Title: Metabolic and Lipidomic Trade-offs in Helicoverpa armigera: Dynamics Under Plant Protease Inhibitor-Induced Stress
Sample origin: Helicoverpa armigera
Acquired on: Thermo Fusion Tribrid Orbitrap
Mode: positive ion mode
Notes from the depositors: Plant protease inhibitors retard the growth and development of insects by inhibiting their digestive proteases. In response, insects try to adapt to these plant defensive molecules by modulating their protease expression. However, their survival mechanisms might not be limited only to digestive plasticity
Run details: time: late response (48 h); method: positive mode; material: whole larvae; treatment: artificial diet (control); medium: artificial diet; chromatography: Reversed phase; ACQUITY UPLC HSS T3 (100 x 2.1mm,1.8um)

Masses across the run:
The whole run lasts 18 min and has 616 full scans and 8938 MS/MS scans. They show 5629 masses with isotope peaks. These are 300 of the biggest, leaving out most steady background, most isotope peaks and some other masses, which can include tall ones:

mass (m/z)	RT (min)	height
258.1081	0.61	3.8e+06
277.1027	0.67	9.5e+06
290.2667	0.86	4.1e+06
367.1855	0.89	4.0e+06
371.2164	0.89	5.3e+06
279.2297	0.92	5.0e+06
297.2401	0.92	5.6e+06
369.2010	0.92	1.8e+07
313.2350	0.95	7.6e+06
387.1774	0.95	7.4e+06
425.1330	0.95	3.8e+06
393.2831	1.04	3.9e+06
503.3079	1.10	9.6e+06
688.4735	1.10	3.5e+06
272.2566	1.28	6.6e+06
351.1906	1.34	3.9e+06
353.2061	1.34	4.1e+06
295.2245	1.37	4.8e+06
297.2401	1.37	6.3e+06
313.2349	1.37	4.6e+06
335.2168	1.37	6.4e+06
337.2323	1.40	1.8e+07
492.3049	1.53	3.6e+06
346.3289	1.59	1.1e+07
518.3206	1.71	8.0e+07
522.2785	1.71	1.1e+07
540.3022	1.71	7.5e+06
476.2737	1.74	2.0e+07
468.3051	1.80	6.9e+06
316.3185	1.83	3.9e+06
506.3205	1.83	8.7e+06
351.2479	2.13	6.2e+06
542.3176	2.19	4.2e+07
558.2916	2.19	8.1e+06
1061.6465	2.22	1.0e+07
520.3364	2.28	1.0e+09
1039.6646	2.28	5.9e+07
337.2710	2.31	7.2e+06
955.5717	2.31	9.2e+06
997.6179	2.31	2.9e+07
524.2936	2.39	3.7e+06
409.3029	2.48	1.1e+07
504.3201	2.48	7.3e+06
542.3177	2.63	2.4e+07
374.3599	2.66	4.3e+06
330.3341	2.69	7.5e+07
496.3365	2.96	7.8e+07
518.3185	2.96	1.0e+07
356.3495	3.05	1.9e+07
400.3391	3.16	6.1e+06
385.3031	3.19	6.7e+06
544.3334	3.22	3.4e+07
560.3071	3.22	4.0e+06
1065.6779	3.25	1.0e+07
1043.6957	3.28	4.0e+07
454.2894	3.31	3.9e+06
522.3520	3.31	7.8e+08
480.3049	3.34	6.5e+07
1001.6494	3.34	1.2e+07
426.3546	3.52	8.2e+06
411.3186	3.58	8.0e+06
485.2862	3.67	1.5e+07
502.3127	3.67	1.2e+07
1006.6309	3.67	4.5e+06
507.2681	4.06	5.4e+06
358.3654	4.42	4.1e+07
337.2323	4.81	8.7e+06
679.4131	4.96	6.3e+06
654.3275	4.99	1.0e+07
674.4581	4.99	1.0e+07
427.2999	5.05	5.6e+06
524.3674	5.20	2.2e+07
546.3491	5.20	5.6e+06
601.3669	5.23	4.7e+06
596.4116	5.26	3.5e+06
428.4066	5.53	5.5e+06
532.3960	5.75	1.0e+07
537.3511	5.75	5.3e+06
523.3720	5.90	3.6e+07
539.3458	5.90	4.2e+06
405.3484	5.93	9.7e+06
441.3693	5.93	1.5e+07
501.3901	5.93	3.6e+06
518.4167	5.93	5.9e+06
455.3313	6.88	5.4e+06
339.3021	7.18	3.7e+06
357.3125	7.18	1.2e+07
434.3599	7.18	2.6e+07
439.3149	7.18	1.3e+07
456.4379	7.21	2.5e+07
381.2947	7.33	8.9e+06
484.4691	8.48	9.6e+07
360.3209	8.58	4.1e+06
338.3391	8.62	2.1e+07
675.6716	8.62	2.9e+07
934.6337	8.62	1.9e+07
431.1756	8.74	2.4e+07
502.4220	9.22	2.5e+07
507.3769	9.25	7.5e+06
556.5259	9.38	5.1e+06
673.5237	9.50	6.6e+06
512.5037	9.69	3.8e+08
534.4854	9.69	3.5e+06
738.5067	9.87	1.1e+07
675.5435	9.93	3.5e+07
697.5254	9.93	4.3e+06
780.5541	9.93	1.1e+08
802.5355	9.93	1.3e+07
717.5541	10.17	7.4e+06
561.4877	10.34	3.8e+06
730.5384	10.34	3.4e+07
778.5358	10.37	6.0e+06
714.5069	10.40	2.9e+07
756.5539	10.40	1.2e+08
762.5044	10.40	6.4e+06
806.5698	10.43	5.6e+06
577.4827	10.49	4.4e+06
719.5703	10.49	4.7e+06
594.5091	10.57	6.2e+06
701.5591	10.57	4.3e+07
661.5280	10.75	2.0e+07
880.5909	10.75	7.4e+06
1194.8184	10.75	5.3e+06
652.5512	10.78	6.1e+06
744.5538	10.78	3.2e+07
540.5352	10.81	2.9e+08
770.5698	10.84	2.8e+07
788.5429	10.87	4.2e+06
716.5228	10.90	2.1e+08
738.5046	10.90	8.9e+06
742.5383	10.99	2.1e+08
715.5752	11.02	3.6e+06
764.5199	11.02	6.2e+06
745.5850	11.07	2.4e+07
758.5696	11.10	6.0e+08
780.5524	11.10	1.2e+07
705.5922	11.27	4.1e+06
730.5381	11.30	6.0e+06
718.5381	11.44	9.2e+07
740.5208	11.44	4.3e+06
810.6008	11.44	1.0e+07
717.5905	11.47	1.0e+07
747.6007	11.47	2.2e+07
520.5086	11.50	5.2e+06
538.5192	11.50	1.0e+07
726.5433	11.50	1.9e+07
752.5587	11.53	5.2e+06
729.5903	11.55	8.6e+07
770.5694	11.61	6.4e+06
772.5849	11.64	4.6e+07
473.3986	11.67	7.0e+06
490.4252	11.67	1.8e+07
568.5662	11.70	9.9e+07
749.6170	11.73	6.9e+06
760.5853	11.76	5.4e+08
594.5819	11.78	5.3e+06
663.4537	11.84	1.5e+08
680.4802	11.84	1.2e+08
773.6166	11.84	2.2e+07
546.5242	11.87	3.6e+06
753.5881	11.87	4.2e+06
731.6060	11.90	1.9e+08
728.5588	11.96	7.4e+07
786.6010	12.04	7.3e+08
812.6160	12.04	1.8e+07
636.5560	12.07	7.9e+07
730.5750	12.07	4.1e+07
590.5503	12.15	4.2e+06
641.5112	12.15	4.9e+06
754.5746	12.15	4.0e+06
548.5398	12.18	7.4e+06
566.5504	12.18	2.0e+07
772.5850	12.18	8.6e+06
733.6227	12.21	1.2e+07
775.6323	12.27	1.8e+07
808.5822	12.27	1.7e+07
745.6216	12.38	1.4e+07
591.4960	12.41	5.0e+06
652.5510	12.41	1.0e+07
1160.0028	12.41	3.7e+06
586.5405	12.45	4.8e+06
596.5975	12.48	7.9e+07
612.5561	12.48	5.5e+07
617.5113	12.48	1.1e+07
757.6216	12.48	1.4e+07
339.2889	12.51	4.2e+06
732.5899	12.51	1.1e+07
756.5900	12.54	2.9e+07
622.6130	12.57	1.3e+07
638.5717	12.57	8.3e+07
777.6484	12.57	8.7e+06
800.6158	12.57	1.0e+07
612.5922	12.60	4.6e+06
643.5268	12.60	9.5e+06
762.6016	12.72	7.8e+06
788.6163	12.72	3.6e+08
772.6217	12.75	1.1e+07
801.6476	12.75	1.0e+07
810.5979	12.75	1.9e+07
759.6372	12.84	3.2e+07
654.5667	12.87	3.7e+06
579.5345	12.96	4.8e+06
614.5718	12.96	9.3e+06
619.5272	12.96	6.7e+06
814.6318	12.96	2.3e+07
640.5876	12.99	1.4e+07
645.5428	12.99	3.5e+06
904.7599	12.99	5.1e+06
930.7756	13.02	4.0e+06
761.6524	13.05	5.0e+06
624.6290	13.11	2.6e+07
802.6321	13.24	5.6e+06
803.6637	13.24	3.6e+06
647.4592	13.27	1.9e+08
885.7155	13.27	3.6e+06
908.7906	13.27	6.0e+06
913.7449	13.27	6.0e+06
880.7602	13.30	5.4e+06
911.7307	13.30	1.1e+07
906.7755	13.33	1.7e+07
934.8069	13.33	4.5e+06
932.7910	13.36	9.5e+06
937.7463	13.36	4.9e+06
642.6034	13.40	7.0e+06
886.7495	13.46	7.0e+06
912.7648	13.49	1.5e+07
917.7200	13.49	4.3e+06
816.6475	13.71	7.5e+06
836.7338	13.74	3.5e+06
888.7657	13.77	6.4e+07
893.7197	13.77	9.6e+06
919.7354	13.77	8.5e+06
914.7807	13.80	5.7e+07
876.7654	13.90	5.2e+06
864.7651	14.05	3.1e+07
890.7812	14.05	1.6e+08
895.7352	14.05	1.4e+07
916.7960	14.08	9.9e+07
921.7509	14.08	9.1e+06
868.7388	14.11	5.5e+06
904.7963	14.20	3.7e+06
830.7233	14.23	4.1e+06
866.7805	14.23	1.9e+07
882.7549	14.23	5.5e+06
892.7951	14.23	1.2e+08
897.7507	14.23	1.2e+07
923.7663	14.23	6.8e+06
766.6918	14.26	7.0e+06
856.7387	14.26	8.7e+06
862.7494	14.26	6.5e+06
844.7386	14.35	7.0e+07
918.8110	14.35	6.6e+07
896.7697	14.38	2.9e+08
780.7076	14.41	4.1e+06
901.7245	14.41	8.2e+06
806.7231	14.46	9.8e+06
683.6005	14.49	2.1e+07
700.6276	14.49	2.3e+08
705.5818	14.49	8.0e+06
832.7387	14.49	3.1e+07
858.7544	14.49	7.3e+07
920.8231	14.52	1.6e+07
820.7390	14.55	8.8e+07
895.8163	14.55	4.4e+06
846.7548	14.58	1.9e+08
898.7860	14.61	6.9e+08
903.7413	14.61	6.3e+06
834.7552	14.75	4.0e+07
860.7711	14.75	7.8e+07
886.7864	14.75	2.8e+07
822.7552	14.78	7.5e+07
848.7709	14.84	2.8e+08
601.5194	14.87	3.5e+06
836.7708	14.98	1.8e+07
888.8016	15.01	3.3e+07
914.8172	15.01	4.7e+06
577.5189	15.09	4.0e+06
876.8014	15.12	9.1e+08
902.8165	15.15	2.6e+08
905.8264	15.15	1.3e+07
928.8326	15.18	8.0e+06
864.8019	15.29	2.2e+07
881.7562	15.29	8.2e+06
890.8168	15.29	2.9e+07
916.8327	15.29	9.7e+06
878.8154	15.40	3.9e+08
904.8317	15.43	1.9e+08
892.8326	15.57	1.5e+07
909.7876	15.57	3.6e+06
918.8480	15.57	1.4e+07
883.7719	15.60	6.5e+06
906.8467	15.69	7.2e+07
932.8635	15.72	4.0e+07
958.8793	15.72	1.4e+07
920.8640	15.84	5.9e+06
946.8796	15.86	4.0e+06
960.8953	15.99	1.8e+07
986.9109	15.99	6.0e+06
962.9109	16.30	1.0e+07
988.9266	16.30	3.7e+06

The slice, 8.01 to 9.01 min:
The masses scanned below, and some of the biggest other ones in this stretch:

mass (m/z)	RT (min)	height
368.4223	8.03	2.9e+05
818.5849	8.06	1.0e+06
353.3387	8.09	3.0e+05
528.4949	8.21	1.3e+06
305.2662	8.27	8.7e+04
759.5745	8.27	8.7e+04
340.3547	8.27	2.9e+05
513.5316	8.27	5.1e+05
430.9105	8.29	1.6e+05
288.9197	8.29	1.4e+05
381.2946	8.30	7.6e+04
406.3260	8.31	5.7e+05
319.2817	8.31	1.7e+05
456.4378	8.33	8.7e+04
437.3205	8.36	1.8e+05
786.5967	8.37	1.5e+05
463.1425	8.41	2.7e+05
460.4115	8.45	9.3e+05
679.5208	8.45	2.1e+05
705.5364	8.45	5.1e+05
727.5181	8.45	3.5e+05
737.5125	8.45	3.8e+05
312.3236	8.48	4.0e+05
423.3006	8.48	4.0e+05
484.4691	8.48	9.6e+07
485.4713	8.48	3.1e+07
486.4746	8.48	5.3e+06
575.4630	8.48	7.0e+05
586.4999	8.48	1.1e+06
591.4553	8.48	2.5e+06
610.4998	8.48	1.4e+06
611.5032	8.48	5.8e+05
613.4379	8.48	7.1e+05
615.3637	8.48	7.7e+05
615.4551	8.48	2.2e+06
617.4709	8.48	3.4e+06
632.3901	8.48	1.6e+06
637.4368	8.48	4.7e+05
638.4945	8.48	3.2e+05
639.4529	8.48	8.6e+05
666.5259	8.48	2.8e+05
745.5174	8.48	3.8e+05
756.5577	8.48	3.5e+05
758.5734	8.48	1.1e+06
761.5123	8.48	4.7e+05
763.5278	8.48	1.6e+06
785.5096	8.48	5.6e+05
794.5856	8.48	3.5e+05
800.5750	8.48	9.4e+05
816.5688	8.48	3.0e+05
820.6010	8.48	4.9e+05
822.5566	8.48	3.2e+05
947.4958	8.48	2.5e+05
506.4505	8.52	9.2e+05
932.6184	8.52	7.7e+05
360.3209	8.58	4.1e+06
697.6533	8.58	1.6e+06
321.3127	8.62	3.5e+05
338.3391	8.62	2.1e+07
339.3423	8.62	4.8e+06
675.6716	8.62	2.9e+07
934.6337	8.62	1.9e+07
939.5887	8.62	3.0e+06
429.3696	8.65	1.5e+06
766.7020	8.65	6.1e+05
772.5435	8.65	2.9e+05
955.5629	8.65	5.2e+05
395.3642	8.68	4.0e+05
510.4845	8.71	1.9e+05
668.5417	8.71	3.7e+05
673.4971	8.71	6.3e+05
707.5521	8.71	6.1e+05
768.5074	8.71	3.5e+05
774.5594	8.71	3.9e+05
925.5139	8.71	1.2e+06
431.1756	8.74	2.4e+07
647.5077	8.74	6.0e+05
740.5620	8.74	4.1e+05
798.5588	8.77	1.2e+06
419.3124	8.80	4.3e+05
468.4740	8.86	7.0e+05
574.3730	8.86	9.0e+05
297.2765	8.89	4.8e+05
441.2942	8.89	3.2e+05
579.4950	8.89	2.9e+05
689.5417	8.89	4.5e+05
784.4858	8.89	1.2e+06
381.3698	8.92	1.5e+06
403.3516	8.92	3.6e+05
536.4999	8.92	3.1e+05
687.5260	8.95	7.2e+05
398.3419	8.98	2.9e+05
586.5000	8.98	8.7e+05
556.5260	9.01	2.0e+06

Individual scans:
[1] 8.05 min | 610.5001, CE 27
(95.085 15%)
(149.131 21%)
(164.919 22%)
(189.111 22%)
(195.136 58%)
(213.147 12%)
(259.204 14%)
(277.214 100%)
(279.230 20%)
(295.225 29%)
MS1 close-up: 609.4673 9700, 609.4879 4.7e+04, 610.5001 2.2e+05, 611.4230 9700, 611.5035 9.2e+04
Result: Ion C36H68NO6+, likely [M+NH4]+ of C36H64O6; structure open. (p = 0.72).
Assigned peaks:
- m/z 95.085 C7H11+
- m/z 149.131 C11H17+
- m/z 189.111 C9H17O4+
- m/z 195.136 C12H19O2+
- m/z 213.147 C12H21O3+
- m/z 259.204 C18H27O+
- m/z 277.214 C18H29O2+
- m/z 279.230 C18H31O2+
- m/z 295.225 C18H31O3+

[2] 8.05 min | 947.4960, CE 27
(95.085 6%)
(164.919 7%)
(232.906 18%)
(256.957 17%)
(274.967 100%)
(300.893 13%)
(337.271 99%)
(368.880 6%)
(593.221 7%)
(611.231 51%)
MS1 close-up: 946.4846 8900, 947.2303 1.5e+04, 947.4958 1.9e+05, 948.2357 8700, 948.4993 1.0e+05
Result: [M+Na]+ of C45H82O15P2; a weak lead is CCCCCC=CCC=CCCCCCCCC(=O)OCC(O)COP(=O)(O)OCC(O)COP(=O)(O)OCC(O)COC(=O)CCCCCCCC=CCC=CCCCCC or something close to it. (p = 0.65).
Assigned peaks:
- m/z 95.085 C7H11+
- m/z 256.957 C3H8NaO8P2+

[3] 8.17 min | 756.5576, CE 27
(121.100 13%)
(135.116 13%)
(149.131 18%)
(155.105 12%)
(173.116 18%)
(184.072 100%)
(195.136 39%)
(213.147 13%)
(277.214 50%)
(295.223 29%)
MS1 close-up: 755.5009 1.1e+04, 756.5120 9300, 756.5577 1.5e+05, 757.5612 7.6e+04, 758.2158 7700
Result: [M+H]+ of PC 34:3, C42H78NO8P (rule-based lipid annotation).
Assigned peaks:
- m/z 121.100 C9H13+
- m/z 135.116 C10H15+
- m/z 149.131 C11H17+
- m/z 155.105 C9H15O2+
- m/z 173.116 C9H17O3+
- m/z 184.072 C5H15NO4P+
- m/z 195.136 C12H19O2+
- m/z 213.147 C12H21O3+
- m/z 277.214 C18H29O2+
- m/z 295.223 C18H31O3+

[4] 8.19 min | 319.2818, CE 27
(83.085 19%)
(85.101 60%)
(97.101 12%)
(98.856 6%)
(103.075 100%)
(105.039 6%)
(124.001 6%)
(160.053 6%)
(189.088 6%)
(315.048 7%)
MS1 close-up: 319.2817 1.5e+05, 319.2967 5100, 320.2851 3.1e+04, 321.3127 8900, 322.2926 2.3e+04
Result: Ion C18H39O4+, likely [M+H]+ of C18H38O4; structure open. (p = 0.94).
Assigned peaks:
- m/z 83.085 C6H11+
- m/z 85.101 C6H13+
- m/z 97.101 C7H13+
- m/z 103.075 C5H11O2+
Candidates for C18H38O4 [M+H]+, with the chance of each:
- 1-[2-[2-(2-methoxyethoxy)ethoxy]ethoxy]undecane, CCCCCCCCCCCOCCOCCOCCOC: 0.11
- something else: 0.89

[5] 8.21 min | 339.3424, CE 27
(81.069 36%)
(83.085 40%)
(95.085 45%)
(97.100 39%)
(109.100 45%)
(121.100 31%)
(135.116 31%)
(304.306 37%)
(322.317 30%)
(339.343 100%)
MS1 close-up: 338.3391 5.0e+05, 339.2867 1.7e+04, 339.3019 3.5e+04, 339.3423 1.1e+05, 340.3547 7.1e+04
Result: Tentatively the lipid FA 22:1 amide (C22H43NO, [M+H]+). What was isolated is the M+1 isotope of that ion. (p = 0.82)

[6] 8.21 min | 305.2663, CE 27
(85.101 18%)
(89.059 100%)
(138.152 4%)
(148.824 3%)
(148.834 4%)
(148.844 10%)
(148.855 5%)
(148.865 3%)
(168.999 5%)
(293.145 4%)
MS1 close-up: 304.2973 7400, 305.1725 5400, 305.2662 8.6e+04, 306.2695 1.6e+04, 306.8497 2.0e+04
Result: Ion C17H37O4+, likely [M+H]+ of C17H36O4; structure open. (p = 0.92). Likely class: Organooxygen compounds. This scan alone may not settle the call.
Assigned peaks:
- m/z 85.101 C6H13+
Candidates for C17H36O4 [M+H]+, with the chance of each:
- CCCCCCCCCCOCCOCCOCC(C)O (in silico): 0.15
- something else: 0.85

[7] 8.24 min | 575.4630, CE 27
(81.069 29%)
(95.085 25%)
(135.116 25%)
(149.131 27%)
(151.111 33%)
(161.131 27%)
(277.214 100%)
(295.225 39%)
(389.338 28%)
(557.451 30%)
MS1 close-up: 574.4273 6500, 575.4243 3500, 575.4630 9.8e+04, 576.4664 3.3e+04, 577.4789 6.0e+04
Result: Comes out with scan 1, and together they fit one molecule, C36H64O6, as [M+NH4]+ there and [M+H-H2O]+ here. So this ion is probably C36H63O5+.
Assigned peaks:
- m/z 81.069 C6H9+
- m/z 95.085 C7H11+
- m/z 135.116 C10H15+
- m/z 149.131 C11H17+
- m/z 151.111 C10H15O+
- m/z 161.131 C12H17+
- m/z 277.214 C18H29O2+
- m/z 295.225 C18H31O3+
- m/z 389.338 C26H45O2+
- m/z 557.451 C36H61O4+

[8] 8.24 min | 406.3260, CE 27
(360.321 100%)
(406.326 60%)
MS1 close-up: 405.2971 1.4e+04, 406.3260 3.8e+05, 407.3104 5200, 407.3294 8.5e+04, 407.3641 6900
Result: Ion formula probably C23H45NNaO3+. This scan alone may not settle the call. (p = 0.84).
Assigned peaks:
- m/z 360.321 C22H43NNaO+
- m/z 406.326 precursor
Candidates for C23H45NO3 [M+Na]+, with the chance of each:
- Serinolamide A, CCCCCCCCCCCCCC=CCCC(=O)N(C)C(CO)COC: 0.11
- 11-(dodecanoylamino)undecanoic acid, CCCCCCCCCCCC(=O)NCCCCCCCCCCC(=O)O: 0.03
- something else: 0.86

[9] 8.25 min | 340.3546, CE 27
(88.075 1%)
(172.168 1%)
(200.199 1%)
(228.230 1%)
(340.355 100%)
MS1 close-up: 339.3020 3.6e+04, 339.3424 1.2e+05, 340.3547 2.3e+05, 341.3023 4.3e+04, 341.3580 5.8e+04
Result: [M+H]+ of C22H45NO; a weak lead is N-octyltetradecanamide, CCCCCCCCCCCCCC(=O)NCCCCCCCC or something close to it. (p = 0.51).
Assigned peaks:
- m/z 88.075 C4H10NO+
- m/z 172.168 C10H22NO+
- m/z 200.199 C12H26NO+
- m/z 228.230 C14H30NO+
- m/z 340.355 precursor
Candidates for C22H45NO [M+H]+, with the chance of each:
- N-octyltetradecanamide, CCCCCCCCCCCCCC(=O)NCCCCCCCC: 0.41
- N-decyldodecanamide, CCCCCCCCCCCC(=O)NCCCCCCCCCC: 0.04
- something else: 0.55

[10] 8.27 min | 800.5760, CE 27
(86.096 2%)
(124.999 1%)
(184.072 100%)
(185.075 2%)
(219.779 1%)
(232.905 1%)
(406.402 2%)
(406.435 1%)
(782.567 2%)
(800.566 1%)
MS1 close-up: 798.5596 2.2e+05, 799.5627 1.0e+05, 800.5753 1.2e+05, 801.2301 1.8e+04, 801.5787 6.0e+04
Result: Probably PC 36:3;O, C44H82NO9P, as [M+H]+. (p = 0.87).
Assigned peaks:
- m/z 184.072 C5H15NO4P+
- m/z 800.566 precursor

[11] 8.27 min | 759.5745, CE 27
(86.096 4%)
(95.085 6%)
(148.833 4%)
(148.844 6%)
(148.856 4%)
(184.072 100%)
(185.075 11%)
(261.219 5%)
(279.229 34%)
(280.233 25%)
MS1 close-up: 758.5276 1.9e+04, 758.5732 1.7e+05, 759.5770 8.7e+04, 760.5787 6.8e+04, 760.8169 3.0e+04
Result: Composition C42H81NO8P+; not identified further. (p = 0.97) Likely class: Glycerophospholipids. What was isolated is the M+1 isotope of that ion.

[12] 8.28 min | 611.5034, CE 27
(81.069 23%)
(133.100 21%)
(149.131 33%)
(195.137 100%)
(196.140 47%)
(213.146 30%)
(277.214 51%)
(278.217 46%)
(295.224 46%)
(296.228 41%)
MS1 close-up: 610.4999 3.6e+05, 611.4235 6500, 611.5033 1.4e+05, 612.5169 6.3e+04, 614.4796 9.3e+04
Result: By mass alone: 149.131 C11H17+, 133.100 C10H13+, 81.069 C6H9+.

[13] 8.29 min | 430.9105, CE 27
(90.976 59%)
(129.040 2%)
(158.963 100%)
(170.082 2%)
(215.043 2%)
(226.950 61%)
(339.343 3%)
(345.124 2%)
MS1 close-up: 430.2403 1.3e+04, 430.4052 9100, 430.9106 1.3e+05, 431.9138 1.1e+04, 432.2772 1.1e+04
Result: Reads as salt cluster ion. (p = 0.80)

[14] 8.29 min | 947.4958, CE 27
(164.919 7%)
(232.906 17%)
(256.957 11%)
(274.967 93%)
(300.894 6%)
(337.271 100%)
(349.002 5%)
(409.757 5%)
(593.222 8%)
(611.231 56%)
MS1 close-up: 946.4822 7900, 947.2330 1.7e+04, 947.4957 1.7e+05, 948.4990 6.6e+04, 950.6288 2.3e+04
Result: [M+Na]+ of C45H82O15P2; a weak lead is CCCCCC=CCC=CCCCCCCCC(=O)OCC(O)COP(=O)(O)OCC(O)COP(=O)(O)OCC(O)COC(=O)CCCCCCCC=CCC=CCCCCC or something close to it. (p = 0.65).
Assigned peaks:
- m/z 256.957 C3H8NaO8P2+

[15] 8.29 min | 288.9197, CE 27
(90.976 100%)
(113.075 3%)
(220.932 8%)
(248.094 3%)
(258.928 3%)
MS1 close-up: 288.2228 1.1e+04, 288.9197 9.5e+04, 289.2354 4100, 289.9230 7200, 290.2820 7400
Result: Reads as inorganic or metal-containing ion. (p = 0.65)

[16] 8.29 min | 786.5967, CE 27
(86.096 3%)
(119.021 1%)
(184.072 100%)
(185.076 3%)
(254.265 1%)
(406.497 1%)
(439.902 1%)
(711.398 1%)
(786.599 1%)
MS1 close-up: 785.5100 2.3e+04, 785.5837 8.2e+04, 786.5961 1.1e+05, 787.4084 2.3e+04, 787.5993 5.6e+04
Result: Fragments are those of a phosphatidylcholine. Mass fits PC 36:2, C44H84NO8P, as [M+H]+.
Assigned peaks:
- m/z 184.072 C5H15NO4P+
- m/z 786.599 precursor

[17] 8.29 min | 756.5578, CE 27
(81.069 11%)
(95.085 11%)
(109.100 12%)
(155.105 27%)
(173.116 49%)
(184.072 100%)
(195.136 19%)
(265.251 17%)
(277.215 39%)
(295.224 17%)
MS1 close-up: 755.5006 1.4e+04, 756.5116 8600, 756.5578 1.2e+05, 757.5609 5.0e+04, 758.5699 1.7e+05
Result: Candidate ion formulas, none certain: C40H79NNaO10+, score 0.19; C42H79NO8P+, score 0.11. By mass alone: 109.100 C8H13+, 95.085 C7H11+, 81.069 C6H9+.

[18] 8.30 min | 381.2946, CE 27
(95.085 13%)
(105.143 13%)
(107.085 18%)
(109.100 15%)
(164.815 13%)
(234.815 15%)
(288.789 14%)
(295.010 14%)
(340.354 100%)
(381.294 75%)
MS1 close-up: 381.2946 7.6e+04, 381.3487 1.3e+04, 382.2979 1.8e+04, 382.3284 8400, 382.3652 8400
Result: By mass alone: 107.085 C8H11+, 95.085 C7H11+.

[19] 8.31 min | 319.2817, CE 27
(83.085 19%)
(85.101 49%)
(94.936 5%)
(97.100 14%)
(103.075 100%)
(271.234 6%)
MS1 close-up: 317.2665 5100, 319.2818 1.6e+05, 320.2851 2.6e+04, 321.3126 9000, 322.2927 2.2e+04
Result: Ion C18H39O4+, likely [M+H]+ of C18H38O4; structure open. (p = 0.95).
Assigned peaks:
- m/z 83.085 C6H11+
- m/z 85.101 C6H13+
- m/z 97.100 C7H13+
- m/z 103.075 C5H11O2+
Candidates for C18H38O4 [M+H]+, with the chance of each:
- 1-[2-[2-(2-methoxyethoxy)ethoxy]ethoxy]undecane, CCCCCCCCCCCOCCOCCOCCOC: 0.11
- something else: 0.89

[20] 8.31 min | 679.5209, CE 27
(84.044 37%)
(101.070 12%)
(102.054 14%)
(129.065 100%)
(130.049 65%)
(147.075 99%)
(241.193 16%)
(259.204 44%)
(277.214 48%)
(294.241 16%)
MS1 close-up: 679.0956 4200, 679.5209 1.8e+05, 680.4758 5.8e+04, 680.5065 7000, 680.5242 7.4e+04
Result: By mass alone: 130.049 C5H8NO3+, 102.054 C4H8NO2+, 101.070 C4H9N2O+, 84.044 C4H6NO+. Possible markers: 84.044 (glutamate or glutamine fragment).

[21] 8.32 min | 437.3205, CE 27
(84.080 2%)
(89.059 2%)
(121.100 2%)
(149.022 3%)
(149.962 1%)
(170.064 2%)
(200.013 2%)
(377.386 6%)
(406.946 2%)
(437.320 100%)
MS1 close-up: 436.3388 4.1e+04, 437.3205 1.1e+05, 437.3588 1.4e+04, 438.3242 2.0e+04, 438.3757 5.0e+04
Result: By mass alone: 89.059 C4H9O2+, 84.080 C5H10N+. Possible markers: 89.059 (polyethylene glycol unit), 84.080 (lysine or pipecolate immonium).

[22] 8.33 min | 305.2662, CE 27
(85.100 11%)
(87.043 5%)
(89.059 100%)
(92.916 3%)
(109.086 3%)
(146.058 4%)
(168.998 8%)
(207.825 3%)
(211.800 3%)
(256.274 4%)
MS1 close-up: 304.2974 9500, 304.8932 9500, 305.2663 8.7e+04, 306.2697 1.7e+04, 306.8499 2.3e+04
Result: Ion C17H37O4+, likely [M+H]+ of C17H36O4; structure open. (p = 0.94).
Assigned peaks:
- m/z 85.100 C6H13+
- m/z 87.043 C4H7O2+
Candidates for C17H36O4 [M+H]+, with the chance of each:
- CCCCCCCCCCOCCOCCOCC(C)O (in silico): 0.17
- CCCCCCCCCCOCCOCCOCCCO (in silico): 0.03
- something else: 0.80

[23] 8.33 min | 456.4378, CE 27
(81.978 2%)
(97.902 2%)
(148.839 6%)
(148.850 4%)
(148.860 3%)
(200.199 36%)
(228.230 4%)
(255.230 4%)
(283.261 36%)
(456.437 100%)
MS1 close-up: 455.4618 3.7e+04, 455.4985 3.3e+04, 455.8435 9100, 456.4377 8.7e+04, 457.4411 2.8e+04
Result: Composition C28H58NO3+; not identified further. This scan alone may not settle the call. (p = 0.90).
Assigned peaks:
- m/z 200.199 C12H26NO+
- m/z 228.230 C14H30NO+
- m/z 255.230 C16H31O2+
- m/z 283.261 C18H35O2+
- m/z 456.437 precursor
Candidates for C28H57NO3 [M+H]+, with the chance of each:
- 8-(4-hydroxybutylamino)octyl 2-hexyldecanoate, CCCCCCCCC(CCCCCC)C(=O)OCCCCCCCCNCCCCO: 0.07
- 6-(6-hydroxyhexylamino)hexyl 2-hexyldecanoate, CCCCCCCCC(CCCCCC)C(=O)OCCCCCCNCCCCCCO: 0.04
- 7-(5-hydroxypentylamino)heptyl 2-hexyldecanoate, CCCCCCCCC(CCCCCC)C(=O)OCCCCCCCNCCCCCO: 0.04
- something else: 0.85

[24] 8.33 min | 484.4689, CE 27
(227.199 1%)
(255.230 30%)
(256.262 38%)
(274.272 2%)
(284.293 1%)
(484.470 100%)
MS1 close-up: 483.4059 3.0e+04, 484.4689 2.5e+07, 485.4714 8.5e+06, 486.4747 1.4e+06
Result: Composition C30H62NO3+; not identified further. (p = 0.92).
Assigned peaks:
- m/z 255.230 C16H31O2+
- m/z 256.262 C16H34NO+
- m/z 274.272 C16H36NO2+
- m/z 484.470 precursor

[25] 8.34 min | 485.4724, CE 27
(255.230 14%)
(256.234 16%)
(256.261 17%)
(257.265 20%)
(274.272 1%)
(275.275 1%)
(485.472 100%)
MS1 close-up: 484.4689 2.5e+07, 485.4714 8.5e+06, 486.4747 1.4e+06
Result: Composition C30H62NO3+; not identified further. What was isolated is the M+1 isotope of that ion.

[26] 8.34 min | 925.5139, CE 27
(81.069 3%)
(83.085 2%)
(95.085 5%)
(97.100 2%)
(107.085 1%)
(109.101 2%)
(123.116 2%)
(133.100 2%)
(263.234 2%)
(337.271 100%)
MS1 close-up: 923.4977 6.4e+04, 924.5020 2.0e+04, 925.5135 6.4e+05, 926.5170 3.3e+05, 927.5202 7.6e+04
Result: Likely DLCL 36:4, CCCCCC=CC=CCCCCCCCCC(=O)OCC(O)COP(=O)(O)OCC(O)COP(=O)(O)OCC(O)COC(=O)CCCCCCCCC=CC=CCCCCC or a close isomer (C45H82O15P2, [M+H]+). (p = 0.74). Likely class: Glycerophospholipids.
Assigned peaks:
- m/z 95.085 C7H11+
- m/z 337.271 C21H37O3+
Candidates for C45H82O15P2 [M+H]+, with the chance of each:
- DLCL 36:4, CCCCCC=CC=CCCCCCCCCC(=O)OCC(O)COP(=O)(O)OCC(O)COP(=O)(O)OCC(O)COC(=O)CCCCCCCCC=CC=CCCCCC: 0.40
- something else: 0.60

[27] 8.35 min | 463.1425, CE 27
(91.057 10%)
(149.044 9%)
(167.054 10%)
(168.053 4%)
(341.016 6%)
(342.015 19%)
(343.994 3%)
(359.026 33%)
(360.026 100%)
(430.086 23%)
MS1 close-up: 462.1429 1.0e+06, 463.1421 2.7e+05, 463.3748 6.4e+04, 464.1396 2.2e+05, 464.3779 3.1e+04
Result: Reads as siloxane background ion. This scan alone may not settle the call. (p = 0.93)

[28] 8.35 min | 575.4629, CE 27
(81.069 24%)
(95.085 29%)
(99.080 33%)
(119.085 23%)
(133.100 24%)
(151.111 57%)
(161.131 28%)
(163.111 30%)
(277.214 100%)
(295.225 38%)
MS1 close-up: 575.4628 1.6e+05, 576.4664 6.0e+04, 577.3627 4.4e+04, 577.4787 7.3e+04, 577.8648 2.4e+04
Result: This mass peaks at the same time as that of scan 1, and together they fit one molecule, C36H64O6, as [M+NH4]+ there and [M+H-H2O]+ here. So this ion is probably C36H63O5+.
Assigned peaks:
- m/z 81.069 C6H9+
- m/z 95.085 C7H11+
- m/z 99.080 C6H11O+
- m/z 119.085 C9H11+
- m/z 133.100 C10H13+
- m/z 151.111 C10H15O+
- m/z 161.131 C12H17+
- m/z 163.111 C11H15O+
- m/z 277.214 C18H29O2+
- m/z 295.225 C18H31O3+

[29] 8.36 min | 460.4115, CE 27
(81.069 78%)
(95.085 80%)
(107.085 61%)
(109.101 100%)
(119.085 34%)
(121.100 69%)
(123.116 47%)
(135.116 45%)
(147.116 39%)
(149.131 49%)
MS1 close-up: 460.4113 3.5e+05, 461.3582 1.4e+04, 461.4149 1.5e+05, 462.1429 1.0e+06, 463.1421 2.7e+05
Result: Ion C30H54NO2+, likely [M+NH4]+ of C30H50O2; structure open. (p = 0.91). Likely class: Prenol lipids.
Assigned peaks:
- m/z 81.069 C6H9+
- m/z 95.085 C7H11+
- m/z 107.085 C8H11+
- m/z 109.101 C8H13+
- m/z 119.085 C9H11+
- m/z 121.100 C9H13+
- m/z 123.116 C9H15+
- m/z 135.116 C10H15+
- m/z 147.116 C11H15+
- m/z 149.131 C11H17+

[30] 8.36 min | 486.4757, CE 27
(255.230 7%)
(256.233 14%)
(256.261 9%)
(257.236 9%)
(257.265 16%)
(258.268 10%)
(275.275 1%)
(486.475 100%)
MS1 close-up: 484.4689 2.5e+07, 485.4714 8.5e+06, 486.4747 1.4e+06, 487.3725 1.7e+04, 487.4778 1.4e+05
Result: Ion formula probably C30H62NO3+. What was isolated is the M+2 isotope of that ion.

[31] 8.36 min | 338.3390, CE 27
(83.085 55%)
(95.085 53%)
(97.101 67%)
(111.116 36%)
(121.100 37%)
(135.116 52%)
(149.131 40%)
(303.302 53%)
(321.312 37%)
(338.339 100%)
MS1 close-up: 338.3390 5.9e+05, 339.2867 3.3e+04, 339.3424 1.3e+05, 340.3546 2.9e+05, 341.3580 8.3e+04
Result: Composition C22H44NO+; not identified further. May be an in-source fragment. (p = 1.00).
Assigned peaks:
- m/z 83.085 C6H11+
- m/z 95.085 C7H11+
- m/z 97.101 C7H13+
- m/z 111.116 C8H15+
- m/z 121.100 C9H13+
- m/z 135.116 C10H15+
- m/z 149.131 C11H17+
- m/z 303.302 C22H39+
- m/z 321.312 C22H41O+
- m/z 338.339 precursor

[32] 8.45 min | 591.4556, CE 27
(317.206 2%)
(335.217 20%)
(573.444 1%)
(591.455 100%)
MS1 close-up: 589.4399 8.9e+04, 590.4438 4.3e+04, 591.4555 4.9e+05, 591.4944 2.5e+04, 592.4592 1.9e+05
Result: Ion C34H64NaO6+, likely [M+Na]+ of C34H64O6; structure open. Another ion of the same compound would help confirm this. (p = 0.91).
Assigned peaks:
- m/z 317.206 C18H30NaO3+
- m/z 335.217 C18H32NaO4+
- m/z 573.444 C34H62NaO5+
- m/z 591.455 precursor

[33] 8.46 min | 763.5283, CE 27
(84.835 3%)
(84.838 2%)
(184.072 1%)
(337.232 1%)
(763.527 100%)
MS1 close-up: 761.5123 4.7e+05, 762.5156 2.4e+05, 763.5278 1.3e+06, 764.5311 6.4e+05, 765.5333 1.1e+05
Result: Composition C42H77NaO8P+; not identified further. Another ion of the same compound would help confirm this.

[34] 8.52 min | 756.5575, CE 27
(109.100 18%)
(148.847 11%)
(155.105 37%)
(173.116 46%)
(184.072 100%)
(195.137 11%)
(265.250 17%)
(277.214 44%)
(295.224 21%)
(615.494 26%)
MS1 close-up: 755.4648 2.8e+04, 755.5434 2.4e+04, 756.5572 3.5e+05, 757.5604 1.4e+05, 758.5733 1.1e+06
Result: Level 3: PC 34:3 | C42H78NO8P | [M+H]+.
Assigned peaks:
- m/z 109.100 C8H13+
- m/z 155.105 C9H15O2+
- m/z 173.116 C9H17O3+
- m/z 184.072 C5H15NO4P+
- m/z 195.137 C12H19O2+
- m/z 265.250 C18H33O+
- m/z 277.214 C18H29O2+
- m/z 295.224 C18H31O3+
- m/z 615.494 C39H67O5+

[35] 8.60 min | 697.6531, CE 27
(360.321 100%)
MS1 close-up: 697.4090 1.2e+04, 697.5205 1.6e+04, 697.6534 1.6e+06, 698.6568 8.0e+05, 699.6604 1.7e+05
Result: This mass peaks at the same time as that of scan 31, and together they fit one molecule, C22H43NO, as [M+H]+ there and [2M+Na]+ here. That would make the ion C44H86N2NaO2+.

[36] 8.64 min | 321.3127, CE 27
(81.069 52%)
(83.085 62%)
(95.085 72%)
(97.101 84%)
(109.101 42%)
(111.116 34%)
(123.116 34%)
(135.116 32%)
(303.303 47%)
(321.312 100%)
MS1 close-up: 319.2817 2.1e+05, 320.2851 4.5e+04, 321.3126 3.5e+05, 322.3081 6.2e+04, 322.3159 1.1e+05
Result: This mass peaks at the same time as that of scan 31, and the two masses fit one molecule, C22H43NO, as [M+H]+ there and [M+H-NH3]+ here. So this ion is probably C22H41O+.
Assigned peaks:
- m/z 81.069 C6H9+
- m/z 83.085 C6H11+
- m/z 95.085 C7H11+
- m/z 97.101 C7H13+
- m/z 109.101 C8H13+
- m/z 111.116 C8H15+
- m/z 123.116 C9H15+
- m/z 135.116 C10H15+
- m/z 303.303 C22H39+
- m/z 321.312 precursor

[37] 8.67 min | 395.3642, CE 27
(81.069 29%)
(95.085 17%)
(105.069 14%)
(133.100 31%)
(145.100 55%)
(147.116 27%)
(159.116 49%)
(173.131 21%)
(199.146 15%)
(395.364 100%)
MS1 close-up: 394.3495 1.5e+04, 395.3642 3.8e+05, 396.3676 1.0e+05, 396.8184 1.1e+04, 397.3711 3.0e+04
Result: Ion formula probably C29H47+. (p = 0.88).
Assigned peaks:
- m/z 81.069 C6H9+
- m/z 95.085 C7H11+
- m/z 105.069 C8H9+
- m/z 133.100 C10H13+
- m/z 145.100 C11H13+
- m/z 147.116 C11H15+
- m/z 159.116 C12H15+
- m/z 173.131 C13H17+
- m/z 199.146 C15H19+
- m/z 395.364 precursor
Candidates, with the chance of each:
- Ikshusterol, CCC(CCC(C)C1CCC2C3C(O)C=C4CC(O)CCC4(C)C3CCC12C)C(C)C as [M+H-2H2O]+: 0.19
- Stigmast-4-ene-3,6-diol, CCC(CCC(C)C1CCC2C3CC(O)C4=CC(O)CCC4(C)C3CCC12C)C(C)C as [M+H-2H2O]+: 0.04
- CCC(CCC(C)C1CCC2C3C=CC4=CC=CCC4(C)C3CCC12C)C(C)C as [M+H]+: 0.04
- something else: 0.73

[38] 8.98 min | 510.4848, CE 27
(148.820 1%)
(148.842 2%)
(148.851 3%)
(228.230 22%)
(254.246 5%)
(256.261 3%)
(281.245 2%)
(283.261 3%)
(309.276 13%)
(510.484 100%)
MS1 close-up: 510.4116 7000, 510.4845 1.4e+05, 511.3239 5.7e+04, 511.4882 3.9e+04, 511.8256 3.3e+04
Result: Composition C32H64NO3+; not identified further. (p = 0.97).
Assigned peaks:
- m/z 228.230 C14H30NO+
- m/z 254.246 C16H32NO+
- m/z 256.261 C16H34NO+
- m/z 281.245 C18H33O2+
- m/z 283.261 C18H35O2+
- m/z 309.276 C20H37O2+
- m/z 510.484 precursor

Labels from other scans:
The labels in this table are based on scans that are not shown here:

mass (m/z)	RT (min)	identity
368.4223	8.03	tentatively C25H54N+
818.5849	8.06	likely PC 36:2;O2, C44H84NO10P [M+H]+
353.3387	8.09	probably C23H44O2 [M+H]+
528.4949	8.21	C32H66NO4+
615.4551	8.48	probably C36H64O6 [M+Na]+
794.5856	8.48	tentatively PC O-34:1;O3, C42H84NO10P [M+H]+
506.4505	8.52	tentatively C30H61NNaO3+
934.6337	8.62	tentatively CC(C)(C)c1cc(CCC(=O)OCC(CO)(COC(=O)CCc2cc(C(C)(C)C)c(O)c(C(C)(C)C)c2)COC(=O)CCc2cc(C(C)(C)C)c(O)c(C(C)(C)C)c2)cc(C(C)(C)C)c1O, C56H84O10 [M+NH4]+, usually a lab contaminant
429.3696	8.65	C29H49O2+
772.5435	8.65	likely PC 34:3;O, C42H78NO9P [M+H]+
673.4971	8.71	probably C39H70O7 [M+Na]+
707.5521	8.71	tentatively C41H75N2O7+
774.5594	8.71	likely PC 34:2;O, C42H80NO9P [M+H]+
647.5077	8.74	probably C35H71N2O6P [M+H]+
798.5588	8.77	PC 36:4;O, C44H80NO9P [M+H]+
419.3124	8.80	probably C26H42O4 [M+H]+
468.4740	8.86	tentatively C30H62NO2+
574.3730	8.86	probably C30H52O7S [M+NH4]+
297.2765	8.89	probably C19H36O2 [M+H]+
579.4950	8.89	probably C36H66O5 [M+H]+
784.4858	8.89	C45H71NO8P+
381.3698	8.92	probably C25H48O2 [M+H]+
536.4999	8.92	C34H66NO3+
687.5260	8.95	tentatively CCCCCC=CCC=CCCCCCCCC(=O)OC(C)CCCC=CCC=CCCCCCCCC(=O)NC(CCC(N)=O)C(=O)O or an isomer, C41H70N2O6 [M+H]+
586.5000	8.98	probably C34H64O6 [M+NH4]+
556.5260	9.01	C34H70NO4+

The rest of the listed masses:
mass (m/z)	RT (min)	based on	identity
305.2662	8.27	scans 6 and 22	probably C17H36O4 [M+H]+
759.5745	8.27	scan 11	perhaps an isotope peak of C42H81NO8P+
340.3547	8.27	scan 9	tentatively N-octyltetradecanamide or an isomer, C22H45NO [M+H]+, usually a lab contaminant
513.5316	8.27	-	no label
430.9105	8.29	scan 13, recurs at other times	probably a salt cluster ion (perhaps background, or a peak's tail)
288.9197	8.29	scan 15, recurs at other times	probably an inorganic or metal-containing ion (perhaps background, or a peak's tail)
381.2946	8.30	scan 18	no label
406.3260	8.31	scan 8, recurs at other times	tentatively C23H45NNaO3+ (perhaps background, or a peak's tail)
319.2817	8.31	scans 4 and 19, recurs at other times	probably C18H38O4 [M+H]+ (perhaps background, or a peak's tail)
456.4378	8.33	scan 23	probably C28H58NO3+
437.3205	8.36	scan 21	no label
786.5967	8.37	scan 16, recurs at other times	PC 36:2, C44H84NO8P [M+H]+ (perhaps background, or a peak's tail)
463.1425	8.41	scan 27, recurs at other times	probably a siloxane background ion (perhaps background, or a peak's tail)
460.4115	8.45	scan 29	probably C30H50O2 [M+NH4]+
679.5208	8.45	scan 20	no label
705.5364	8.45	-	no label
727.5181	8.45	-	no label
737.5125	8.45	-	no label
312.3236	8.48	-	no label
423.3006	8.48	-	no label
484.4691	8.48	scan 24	C30H62NO3+
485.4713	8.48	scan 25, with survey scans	probably an isotope peak of 484.4691
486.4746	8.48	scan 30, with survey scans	probably an isotope peak of 484.4691
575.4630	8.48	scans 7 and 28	tentatively C36H63O5+
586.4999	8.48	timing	probably [M+NH4]+ of the molecule that gives 591.4553 (C34H64O6)
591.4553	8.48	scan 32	probably C34H64O6 [M+Na]+
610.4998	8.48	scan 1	probably C36H64O6 [M+NH4]+
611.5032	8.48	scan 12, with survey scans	probably an isotope peak of 610.4998
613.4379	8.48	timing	probably [M+2Na-H]+ of the molecule that gives 591.4553 (C34H64O6)
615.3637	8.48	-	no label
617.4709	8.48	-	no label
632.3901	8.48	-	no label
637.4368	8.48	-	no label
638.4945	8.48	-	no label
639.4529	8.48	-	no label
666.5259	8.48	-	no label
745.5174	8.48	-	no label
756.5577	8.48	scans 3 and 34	PC 34:3, C42H78NO8P [M+H]+
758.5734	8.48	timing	probably [M+NH4]+ of the molecule that gives 763.5278 (C42H77O8P)
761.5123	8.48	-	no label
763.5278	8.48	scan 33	probably C42H77NaO8P+, which with 758.5734 and 785.5096 fits [M+Na]+ of C42H77O8P
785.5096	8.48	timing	probably [M+2Na-H]+ of the molecule that gives 763.5278 (C42H77O8P)
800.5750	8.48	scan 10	likely PC 36:3;O, C44H82NO9P [M+H]+
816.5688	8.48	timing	probably [M+Na]+ of the molecule that gives 794.5856 (tentatively PC O-34:1;O3)
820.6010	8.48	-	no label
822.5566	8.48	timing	probably [M+Na]+ of the molecule that gives 800.5750 (likely PC 36:3;O)
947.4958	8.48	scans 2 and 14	tentatively CCCCCC=CCC=CCCCCCCCC(=O)OCC(O)COP(=O)(O)OCC(O)COP(=O)(O)OCC(O)COC(=O)CCCCCCCC=CCC=CCCCCC or an isomer, C45H82O15P2 [M+Na]+
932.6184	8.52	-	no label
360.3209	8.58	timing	probably [M+Na]+ of the molecule that gives 338.3391 (C22H43NO)
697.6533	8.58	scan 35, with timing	probably [2M+Na]+ of the molecule that gives 338.3391 (C22H43NO)
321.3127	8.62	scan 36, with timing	probably [M+H-NH3]+ of the molecule that gives 338.3391 (C22H43NO)
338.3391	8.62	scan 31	C22H44NO+, which with 360.3209, 675.6716, 697.6533 and 321.3127 fits [M+H]+ of C22H43NO
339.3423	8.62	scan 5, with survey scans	probably an isotope peak of 338.3391
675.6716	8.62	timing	probably [2M+H]+ of the molecule that gives 338.3391 (C22H43NO)
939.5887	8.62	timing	probably [M+Na]+ of the molecule that gives 934.6337 (C56H84O10), usually a lab contaminant
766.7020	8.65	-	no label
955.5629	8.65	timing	probably [M+K]+ of the molecule that gives 934.6337 (C56H84O10), usually a lab contaminant
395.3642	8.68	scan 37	tentatively C29H47+
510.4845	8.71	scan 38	C32H64NO3+
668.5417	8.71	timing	probably [M+NH4]+ of the molecule that gives 673.4971 (C39H70O7)
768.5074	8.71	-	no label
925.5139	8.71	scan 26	likely DLCL 36:4 or an isomer, C45H82O15P2 [M+H]+
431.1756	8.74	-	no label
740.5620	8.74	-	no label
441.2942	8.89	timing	probably [M+Na]+ of the molecule that gives 419.3124 (C26H42O4)
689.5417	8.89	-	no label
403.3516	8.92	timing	probably [M+Na]+ of the molecule that gives 381.3698 (C25H48O2)
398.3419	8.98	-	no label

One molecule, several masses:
- At 8.48 min, 2 masses probably come from one molecule, likely PC 36:3;O (C44H82NO9P): 800.5750 [M+H]+ and 822.5566 [M+Na]+.
- At 8.48 min, 2 masses probably come from one molecule, tentatively PC O-34:1;O3 (C42H84NO10P): 794.5856 [M+H]+ and 816.5688 [M+Na]+.
- At 8.48 min, 3 masses probably come from one molecule, C34H64O6: 591.4553 [M+Na]+, 586.4999 [M+NH4]+ and 613.4379 [M+2Na-H]+.
- At 8.48 min, 3 masses probably come from one molecule, C42H77O8P: 763.5278 [M+Na]+, 758.5734 [M+NH4]+ and 785.5096 [M+2Na-H]+.
- At 8.62 min, 3 masses probably come from one molecule, tentatively CC(C)(C)c1cc(CCC(=O)OCC(CO)(COC(=O)CCc2cc(C(C)(C)C)c(O)c(C(C)(C)C)c2)COC(=O)CCc2cc(C(C)(C)C)c(O)c(C(C)(C)C)c2)cc(C(C)(C)C)c1O (C56H84O10), usually a lab contaminant: 934.6337 [M+NH4]+, 939.5887 [M+Na]+ and 955.5629 [M+K]+.
- At 8.62 min, 5 masses probably come from one molecule, C22H43NO: 338.3391 [M+H]+, 360.3209 [M+Na]+, 675.6716 [2M+H]+, 697.6533 [2M+Na]+ and 321.3127 [M+H-NH3]+.
- At 8.71 min, 2 masses probably come from one molecule, C39H70O7: 673.4971 [M+Na]+ and 668.5417 [M+NH4]+.
- At 8.80 min, 2 masses probably come from one molecule, C26H42O4: 419.3124 [M+H]+ and 441.2942 [M+Na]+.
- At 8.92 min, 2 masses probably come from one molecule, C25H48O2: 381.3698 [M+H]+ and 403.3516 [M+Na]+.